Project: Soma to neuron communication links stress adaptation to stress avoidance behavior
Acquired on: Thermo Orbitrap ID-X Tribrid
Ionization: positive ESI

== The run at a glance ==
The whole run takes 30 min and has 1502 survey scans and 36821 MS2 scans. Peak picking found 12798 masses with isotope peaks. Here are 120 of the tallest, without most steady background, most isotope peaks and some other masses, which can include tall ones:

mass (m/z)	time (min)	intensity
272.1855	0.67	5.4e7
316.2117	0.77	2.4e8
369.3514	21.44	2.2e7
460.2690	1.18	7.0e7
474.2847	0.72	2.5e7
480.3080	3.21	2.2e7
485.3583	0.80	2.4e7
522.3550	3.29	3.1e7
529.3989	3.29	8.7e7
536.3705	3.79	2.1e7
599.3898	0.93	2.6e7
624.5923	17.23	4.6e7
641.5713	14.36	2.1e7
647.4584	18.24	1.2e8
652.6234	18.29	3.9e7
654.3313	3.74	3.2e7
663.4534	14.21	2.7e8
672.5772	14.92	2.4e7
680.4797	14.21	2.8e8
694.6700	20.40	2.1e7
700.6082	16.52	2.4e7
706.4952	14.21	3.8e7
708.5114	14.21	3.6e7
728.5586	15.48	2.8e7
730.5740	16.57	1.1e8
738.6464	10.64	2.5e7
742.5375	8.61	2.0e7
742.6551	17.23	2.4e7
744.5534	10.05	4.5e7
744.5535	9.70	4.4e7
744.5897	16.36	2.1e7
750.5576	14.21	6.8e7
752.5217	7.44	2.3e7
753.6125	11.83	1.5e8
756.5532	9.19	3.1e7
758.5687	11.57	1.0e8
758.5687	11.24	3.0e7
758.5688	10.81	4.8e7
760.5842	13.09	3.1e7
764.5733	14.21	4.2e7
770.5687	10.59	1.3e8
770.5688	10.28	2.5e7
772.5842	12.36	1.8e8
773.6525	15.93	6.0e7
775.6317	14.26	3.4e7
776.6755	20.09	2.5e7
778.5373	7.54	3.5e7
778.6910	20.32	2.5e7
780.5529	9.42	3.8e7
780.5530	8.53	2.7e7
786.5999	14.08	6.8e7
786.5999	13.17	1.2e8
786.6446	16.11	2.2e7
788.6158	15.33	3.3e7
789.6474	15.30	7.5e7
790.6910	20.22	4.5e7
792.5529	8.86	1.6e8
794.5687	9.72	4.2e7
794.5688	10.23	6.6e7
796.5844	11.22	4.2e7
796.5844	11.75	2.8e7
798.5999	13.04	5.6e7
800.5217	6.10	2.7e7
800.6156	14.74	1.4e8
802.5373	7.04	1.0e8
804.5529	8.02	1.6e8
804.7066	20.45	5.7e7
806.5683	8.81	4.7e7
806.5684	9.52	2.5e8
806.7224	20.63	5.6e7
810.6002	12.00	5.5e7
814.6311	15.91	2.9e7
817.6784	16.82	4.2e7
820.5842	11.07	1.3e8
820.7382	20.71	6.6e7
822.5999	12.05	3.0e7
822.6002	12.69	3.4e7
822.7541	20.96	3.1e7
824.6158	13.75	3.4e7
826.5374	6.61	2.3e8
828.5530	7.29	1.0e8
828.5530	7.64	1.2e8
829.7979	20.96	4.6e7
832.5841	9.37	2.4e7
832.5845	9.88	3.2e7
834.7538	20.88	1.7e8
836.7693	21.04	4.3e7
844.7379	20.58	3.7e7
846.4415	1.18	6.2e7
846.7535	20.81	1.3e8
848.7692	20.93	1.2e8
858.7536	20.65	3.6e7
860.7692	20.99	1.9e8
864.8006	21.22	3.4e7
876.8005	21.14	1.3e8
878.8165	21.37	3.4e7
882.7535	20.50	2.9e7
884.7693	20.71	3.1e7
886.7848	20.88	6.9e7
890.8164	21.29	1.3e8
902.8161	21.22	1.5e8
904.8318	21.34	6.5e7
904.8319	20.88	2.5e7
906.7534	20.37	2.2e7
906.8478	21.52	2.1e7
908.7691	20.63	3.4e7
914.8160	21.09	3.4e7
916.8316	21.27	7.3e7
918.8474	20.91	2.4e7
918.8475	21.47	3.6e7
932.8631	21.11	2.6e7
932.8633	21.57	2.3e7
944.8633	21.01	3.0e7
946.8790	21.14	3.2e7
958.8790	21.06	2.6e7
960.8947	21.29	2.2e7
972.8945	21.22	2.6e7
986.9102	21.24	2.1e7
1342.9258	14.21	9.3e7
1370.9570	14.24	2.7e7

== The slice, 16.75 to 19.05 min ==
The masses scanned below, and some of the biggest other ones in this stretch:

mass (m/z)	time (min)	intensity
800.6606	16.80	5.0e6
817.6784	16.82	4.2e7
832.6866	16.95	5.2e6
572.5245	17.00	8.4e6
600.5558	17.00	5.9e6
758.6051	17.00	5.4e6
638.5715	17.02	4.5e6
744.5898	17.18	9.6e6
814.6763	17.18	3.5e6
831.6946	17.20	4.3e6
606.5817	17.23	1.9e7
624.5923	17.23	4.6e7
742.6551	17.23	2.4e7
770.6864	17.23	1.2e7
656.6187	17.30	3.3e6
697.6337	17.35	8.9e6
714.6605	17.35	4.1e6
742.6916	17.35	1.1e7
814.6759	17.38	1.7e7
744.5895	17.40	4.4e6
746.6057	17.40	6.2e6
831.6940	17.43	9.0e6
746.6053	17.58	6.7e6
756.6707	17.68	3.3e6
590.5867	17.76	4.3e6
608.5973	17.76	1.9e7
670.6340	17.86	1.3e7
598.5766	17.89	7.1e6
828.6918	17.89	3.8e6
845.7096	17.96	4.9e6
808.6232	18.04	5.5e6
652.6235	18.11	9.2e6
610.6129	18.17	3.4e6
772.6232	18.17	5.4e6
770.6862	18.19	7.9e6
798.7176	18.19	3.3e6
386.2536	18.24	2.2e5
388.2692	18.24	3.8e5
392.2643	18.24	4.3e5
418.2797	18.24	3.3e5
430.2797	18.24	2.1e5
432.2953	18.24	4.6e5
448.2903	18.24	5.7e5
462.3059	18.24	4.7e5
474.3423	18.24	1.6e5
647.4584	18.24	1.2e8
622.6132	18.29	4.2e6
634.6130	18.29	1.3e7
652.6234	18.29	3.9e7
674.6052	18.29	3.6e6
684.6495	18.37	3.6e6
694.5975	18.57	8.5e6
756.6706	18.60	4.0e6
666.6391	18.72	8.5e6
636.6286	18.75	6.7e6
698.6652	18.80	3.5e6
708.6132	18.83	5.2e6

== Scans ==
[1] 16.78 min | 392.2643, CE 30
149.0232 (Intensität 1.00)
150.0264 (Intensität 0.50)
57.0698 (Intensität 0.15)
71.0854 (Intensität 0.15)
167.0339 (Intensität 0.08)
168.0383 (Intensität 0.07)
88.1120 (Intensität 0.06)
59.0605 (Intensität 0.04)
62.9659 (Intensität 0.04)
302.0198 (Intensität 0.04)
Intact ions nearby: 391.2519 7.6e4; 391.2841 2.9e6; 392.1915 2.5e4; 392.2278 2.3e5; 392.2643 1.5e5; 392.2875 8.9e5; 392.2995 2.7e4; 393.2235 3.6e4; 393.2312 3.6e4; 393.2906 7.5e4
Fragments with one fitting formula: 88.1120 C5H14N+, 71.0854 C5H11+, 57.0698 C4H9+. No formula scored well. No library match. The spectrum may be mixed.

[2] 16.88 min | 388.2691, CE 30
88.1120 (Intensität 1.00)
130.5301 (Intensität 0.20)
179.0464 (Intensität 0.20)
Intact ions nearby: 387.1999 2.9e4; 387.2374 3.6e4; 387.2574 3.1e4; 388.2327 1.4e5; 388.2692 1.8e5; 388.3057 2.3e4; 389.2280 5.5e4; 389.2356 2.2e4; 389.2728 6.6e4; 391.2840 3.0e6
Tentative composition C20H38NO6+. Another ion of the same compound would help confirm this. Estimated probability 0.70. The spectrum may be mixed.

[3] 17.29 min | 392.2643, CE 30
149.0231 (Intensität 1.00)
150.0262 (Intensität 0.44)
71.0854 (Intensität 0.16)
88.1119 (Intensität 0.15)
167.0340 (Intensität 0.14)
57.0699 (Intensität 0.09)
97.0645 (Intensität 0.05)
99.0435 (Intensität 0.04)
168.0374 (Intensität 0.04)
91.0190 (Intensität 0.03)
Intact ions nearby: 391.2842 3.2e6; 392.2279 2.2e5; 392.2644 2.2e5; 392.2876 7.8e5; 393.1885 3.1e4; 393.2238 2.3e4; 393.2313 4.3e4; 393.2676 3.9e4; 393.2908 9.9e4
Tentative composition C19H38NO7+. Another ion of the same compound would help confirm this. Estimated probability 0.72. The spectrum may be mixed.

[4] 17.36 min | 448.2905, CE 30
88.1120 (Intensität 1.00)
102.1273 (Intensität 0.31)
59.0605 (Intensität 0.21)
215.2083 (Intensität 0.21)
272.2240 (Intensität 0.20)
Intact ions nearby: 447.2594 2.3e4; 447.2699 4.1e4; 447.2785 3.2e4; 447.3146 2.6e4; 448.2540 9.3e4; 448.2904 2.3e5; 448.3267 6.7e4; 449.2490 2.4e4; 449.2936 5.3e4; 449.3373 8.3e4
Fragments with one fitting formula: 102.1273 C6H16N+, 88.1120 C5H14N+, 59.0605 C2H7N2+. No formula scored well. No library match.

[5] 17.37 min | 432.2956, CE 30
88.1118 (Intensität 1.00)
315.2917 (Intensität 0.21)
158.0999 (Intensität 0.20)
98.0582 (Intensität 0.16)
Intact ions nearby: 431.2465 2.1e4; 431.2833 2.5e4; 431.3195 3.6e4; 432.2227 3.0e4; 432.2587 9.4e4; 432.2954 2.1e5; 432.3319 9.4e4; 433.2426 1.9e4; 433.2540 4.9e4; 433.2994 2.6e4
Tentative composition C22H42NO7+. A better scan would help confirm this. Estimated probability 0.71. The spectrum may be mixed.

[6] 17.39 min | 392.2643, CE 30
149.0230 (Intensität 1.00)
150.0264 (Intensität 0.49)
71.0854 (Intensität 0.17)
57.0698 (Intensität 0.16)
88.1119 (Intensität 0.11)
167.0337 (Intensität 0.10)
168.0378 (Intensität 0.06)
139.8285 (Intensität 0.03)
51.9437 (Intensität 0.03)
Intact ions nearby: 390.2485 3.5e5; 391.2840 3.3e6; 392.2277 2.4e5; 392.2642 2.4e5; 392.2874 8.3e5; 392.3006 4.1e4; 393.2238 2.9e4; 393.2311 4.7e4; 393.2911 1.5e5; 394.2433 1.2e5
Tentative composition C19H38NO7+. Another ion of the same compound would help confirm this. Estimated probability 0.71. The spectrum may be mixed.

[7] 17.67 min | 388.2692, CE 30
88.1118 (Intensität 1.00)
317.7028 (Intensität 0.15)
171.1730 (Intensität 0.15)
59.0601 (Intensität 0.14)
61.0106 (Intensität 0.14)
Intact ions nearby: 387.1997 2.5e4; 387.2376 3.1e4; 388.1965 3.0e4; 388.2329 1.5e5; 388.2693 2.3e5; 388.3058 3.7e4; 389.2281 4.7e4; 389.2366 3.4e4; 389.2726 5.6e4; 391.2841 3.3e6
Tentative composition C20H38NO6+. A better scan would help confirm this. Estimated probability 0.88. The spectrum may be mixed.

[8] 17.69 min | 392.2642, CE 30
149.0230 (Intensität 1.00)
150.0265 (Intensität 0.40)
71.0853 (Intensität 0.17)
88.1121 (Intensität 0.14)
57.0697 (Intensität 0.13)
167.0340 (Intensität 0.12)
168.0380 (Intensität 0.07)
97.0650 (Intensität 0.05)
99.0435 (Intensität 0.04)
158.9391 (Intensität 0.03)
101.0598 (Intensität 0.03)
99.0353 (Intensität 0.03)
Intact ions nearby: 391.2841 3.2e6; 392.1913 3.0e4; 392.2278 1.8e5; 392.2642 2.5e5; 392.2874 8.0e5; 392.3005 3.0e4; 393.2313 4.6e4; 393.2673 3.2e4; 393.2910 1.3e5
Tentative composition C19H38NO7+. Another ion of the same compound would help confirm this. Estimated probability 0.81. The spectrum may be mixed.

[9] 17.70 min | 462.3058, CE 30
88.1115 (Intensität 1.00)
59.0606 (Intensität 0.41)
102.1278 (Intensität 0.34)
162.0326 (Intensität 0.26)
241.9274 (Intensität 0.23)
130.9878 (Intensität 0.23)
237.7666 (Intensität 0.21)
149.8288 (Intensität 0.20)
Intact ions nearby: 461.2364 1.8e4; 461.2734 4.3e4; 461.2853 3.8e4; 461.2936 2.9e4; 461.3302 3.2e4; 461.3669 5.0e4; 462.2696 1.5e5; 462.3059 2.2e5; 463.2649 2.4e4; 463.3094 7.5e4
Fragments with one fitting formula: 102.1278 C6H16N+, 88.1115 C5H14N+, 59.0606 C2H7N2+. No formula scored well. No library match.

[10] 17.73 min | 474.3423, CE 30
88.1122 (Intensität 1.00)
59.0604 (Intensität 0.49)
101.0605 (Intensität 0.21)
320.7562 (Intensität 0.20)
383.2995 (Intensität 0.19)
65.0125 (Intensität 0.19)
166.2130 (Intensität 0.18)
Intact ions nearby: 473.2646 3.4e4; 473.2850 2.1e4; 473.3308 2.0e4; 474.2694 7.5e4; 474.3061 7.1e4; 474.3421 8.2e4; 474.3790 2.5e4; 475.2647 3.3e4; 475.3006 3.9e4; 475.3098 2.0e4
Fragments with one fitting formula: 88.1122 C5H14N+, 59.0604 C2H7N2+. No formula scored well. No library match. The spectrum may be mixed.

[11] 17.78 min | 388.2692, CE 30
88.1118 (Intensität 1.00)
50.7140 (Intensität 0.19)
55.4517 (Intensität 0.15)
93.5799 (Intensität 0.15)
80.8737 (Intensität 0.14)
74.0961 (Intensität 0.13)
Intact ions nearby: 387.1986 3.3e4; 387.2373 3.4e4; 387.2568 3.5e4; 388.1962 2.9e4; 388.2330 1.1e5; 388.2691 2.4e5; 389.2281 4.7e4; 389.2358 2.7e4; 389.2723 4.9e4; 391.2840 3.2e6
Tentative composition C20H38NO6+. A better scan would help confirm this. Estimated probability 0.88.

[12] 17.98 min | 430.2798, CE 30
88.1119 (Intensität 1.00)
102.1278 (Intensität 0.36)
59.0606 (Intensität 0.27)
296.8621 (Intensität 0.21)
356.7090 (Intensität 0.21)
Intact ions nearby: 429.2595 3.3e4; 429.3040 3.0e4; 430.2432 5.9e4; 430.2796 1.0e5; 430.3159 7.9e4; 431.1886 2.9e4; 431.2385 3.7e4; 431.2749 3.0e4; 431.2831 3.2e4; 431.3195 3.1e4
Fragments with one fitting formula: 102.1278 C6H16N+, 88.1119 C5H14N+, 59.0606 C2H7N2+. No formula scored well. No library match. The spectrum may be mixed.

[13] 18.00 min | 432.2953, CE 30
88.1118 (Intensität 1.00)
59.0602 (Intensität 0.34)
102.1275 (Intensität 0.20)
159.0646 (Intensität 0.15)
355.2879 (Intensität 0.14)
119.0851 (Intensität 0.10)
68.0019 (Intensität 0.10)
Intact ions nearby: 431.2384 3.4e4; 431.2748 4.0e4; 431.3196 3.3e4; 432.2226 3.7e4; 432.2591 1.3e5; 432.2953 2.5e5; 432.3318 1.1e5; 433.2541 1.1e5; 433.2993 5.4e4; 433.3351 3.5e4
Tentative composition C22H42NO7+. A better scan would help confirm this. Estimated probability 0.88. The spectrum may be mixed.

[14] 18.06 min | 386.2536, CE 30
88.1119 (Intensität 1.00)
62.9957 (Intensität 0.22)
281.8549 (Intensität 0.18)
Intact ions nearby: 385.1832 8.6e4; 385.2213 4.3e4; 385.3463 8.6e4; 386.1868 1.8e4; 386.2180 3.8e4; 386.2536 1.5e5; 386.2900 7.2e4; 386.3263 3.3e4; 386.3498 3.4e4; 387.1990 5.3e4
Tentative composition C20H36NO6+. A better scan would help confirm this. Estimated probability 0.88. The spectrum may be mixed.

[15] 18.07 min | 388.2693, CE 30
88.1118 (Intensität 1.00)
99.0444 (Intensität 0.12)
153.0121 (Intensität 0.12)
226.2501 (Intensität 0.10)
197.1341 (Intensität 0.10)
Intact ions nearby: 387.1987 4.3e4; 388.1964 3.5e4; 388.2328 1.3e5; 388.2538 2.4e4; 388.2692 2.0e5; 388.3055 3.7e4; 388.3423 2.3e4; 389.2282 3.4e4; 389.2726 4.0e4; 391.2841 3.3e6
Tentative composition C20H38NO6+. Estimated probability 0.68. The spectrum may be mixed.

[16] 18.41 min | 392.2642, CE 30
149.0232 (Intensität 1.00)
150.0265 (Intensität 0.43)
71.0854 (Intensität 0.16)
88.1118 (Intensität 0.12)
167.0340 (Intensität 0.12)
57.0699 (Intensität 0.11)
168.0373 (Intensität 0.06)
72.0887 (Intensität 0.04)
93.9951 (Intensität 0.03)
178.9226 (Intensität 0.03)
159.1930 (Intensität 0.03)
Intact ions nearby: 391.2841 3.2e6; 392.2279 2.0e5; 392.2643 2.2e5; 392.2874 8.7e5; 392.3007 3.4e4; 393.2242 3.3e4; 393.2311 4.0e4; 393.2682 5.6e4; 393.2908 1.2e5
Tentative composition C19H38NO7+. Another ion of the same compound would help confirm this. Estimated probability 0.74. The spectrum may be mixed.

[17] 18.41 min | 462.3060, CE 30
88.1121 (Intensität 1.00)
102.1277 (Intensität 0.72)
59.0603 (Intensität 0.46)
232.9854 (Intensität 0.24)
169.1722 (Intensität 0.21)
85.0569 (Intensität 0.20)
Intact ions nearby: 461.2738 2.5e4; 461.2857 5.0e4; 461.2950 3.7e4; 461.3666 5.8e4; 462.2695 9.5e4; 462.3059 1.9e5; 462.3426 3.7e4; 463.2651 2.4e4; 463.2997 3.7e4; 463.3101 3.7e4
Fragments with one fitting formula: 102.1277 C6H16N+, 88.1121 C5H14N+, 59.0603 C2H7N2+. No formula scored well. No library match.

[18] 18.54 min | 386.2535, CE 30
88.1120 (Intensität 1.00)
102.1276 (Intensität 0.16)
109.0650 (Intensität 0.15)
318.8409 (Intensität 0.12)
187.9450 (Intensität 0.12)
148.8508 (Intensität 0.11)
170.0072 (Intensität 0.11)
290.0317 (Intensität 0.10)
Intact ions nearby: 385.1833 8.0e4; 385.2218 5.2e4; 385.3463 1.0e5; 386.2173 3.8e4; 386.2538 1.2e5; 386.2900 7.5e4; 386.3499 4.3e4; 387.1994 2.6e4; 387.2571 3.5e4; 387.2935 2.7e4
Ion formula C20H36NO6+; adduct and structure open. A better scan would help confirm this. Estimated probability 0.93. The spectrum may be mixed.

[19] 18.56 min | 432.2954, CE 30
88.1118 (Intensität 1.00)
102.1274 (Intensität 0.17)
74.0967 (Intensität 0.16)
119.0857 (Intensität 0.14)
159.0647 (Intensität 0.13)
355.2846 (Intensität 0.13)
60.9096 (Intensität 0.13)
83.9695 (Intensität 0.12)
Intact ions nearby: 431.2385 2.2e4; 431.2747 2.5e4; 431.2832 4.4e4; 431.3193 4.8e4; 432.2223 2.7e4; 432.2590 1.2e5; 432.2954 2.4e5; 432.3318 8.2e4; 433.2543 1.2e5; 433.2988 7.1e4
Fragments: 102.1274 C6H16N+, 88.1118 C5H14N+. Tentative composition C22H42NO7+. Estimated probability 0.72.
Possible structures for C22H38O7 [M+NH4]+ (probability):
- Ascorbyl palmitate, CCCCCCCCCCCCCCCC(=O)OCC(O)C1OC(=O)C(O)=C1O (0.14)
- none of these (0.86)

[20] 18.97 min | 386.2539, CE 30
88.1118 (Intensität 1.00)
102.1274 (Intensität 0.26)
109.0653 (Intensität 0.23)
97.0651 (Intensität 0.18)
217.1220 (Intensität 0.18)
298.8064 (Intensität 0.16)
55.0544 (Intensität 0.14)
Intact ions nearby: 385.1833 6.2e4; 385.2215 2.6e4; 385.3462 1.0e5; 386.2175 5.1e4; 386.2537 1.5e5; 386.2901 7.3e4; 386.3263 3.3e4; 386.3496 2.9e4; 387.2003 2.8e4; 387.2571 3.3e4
Tentative composition C20H36NO6+. A better scan would help confirm this. Estimated probability 0.80. The spectrum may be mixed.

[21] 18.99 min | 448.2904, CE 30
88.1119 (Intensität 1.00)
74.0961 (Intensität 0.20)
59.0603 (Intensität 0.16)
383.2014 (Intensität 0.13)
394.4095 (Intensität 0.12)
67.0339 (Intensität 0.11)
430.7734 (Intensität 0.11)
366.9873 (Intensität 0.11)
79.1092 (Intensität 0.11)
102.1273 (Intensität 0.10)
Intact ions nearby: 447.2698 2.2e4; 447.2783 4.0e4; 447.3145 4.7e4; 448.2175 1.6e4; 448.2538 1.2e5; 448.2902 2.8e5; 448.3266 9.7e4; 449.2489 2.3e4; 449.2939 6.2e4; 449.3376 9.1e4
Fragments with one fitting formula: 102.1273 C6H16N+, 88.1119 C5H14N+, 74.0961 C4H12N+, 59.0603 C2H7N2+. Ranked ion formulas (unconfirmed): C22H42NO8+ 0.50. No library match.

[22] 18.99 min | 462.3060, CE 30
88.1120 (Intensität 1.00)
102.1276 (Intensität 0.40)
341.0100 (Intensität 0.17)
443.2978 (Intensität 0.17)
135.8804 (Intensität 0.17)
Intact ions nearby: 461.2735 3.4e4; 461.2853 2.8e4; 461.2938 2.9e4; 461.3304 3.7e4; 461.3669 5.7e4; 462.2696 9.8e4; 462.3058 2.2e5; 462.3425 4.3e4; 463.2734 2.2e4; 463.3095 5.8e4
Fragments with one fitting formula: 102.1276 C6H16N+, 88.1120 C5H14N+. Ranked ion formulas (unconfirmed): C23H44NO8+ 0.54. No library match.

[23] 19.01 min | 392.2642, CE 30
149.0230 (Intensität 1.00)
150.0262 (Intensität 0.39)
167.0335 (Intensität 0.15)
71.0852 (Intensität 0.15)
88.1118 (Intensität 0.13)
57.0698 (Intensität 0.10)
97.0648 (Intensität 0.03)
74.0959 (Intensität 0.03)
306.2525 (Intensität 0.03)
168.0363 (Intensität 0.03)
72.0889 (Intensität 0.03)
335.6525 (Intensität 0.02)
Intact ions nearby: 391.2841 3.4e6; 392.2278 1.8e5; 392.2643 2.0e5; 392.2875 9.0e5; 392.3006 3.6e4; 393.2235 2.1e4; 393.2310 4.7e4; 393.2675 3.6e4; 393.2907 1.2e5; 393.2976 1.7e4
Tentative composition C19H38NO7+. Another ion of the same compound would help confirm this. Estimated probability 0.80. The spectrum may be mixed.

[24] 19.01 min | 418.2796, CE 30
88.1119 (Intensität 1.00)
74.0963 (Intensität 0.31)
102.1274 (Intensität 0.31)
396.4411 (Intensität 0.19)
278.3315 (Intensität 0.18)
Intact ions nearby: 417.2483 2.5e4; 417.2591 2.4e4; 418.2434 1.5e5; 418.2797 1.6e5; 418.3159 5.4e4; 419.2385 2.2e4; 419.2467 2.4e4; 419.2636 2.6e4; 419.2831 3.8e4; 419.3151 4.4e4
Tentative composition C21H40NO7+. A better scan would help confirm this. Estimated probability 0.84. The spectrum may be mixed.

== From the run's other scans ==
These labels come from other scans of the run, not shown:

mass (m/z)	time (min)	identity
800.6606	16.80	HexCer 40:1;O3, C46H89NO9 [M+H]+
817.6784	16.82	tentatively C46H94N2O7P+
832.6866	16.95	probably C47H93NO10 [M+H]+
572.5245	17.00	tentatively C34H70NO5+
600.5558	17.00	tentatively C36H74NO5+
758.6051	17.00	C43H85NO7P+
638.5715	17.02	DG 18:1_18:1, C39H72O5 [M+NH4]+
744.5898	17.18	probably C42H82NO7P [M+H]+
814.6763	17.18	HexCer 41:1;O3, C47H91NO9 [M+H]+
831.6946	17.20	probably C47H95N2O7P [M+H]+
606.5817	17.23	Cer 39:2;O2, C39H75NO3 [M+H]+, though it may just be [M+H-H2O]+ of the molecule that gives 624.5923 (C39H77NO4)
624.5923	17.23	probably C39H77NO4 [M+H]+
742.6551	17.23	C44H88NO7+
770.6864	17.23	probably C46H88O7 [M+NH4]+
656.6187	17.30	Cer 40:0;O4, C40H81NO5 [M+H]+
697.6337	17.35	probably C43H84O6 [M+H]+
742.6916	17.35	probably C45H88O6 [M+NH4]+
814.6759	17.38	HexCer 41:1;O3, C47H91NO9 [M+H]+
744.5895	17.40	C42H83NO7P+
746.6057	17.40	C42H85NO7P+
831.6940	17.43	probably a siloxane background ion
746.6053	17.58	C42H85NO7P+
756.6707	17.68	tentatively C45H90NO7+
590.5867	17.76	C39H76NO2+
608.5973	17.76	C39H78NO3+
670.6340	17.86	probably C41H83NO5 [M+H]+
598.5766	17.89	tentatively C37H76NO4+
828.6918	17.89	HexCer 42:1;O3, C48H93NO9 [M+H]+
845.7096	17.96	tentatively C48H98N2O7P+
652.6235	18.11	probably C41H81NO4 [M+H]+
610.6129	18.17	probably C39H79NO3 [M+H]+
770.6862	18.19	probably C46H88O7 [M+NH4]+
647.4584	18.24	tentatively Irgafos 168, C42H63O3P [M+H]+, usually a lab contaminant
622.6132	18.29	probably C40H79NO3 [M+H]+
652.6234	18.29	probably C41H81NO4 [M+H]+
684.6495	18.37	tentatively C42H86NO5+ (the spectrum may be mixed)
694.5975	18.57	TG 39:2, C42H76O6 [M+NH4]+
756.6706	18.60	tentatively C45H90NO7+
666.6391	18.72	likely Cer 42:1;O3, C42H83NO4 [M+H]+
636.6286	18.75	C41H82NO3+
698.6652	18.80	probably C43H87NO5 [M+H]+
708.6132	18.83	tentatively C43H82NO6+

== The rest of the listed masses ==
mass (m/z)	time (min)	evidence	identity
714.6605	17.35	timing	probably [M+NH4]+ of the molecule that gives 697.6337 (C43H84O6)
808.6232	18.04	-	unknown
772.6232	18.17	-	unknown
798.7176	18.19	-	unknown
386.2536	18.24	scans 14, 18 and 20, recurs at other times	tentatively C20H36NO6+ (the spectrum may be mixed) (perhaps background, or a peak's tail)
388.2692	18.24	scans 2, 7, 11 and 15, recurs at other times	tentatively C20H38NO6+ (the spectrum may be mixed) (perhaps background, or a peak's tail)
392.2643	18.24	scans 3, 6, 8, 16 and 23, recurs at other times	tentatively C19H38NO7+ (the spectrum may be mixed) (perhaps background, or a peak's tail)
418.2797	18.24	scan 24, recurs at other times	tentatively C21H40NO7+ (the spectrum may be mixed) (perhaps background, or a peak's tail)
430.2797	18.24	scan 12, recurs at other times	unknown (perhaps background, or a peak's tail)
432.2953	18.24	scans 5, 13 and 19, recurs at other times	tentatively C22H42NO7+ (the spectrum may be mixed) (perhaps background, or a peak's tail)
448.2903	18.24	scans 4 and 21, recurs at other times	unknown (perhaps background, or a peak's tail)
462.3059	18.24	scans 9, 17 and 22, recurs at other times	unknown (perhaps background, or a peak's tail)
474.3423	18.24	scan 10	unknown
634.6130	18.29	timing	probably [M+H-H2O]+ of the molecule that gives 652.6234 (C41H81NO4)
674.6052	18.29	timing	probably [M+Na]+ of the molecule that gives 652.6234 (C41H81NO4)

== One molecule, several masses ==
- At 17.35 min, 2 masses probably come from one molecule, C43H84O6: 697.6337 [M+H]+ and 714.6605 [M+NH4]+.
- At 18.29 min, 3 masses probably come from one molecule, C41H81NO4: 652.6234 [M+H]+, 674.6052 [M+Na]+ and 634.6130 [M+H-H2O]+.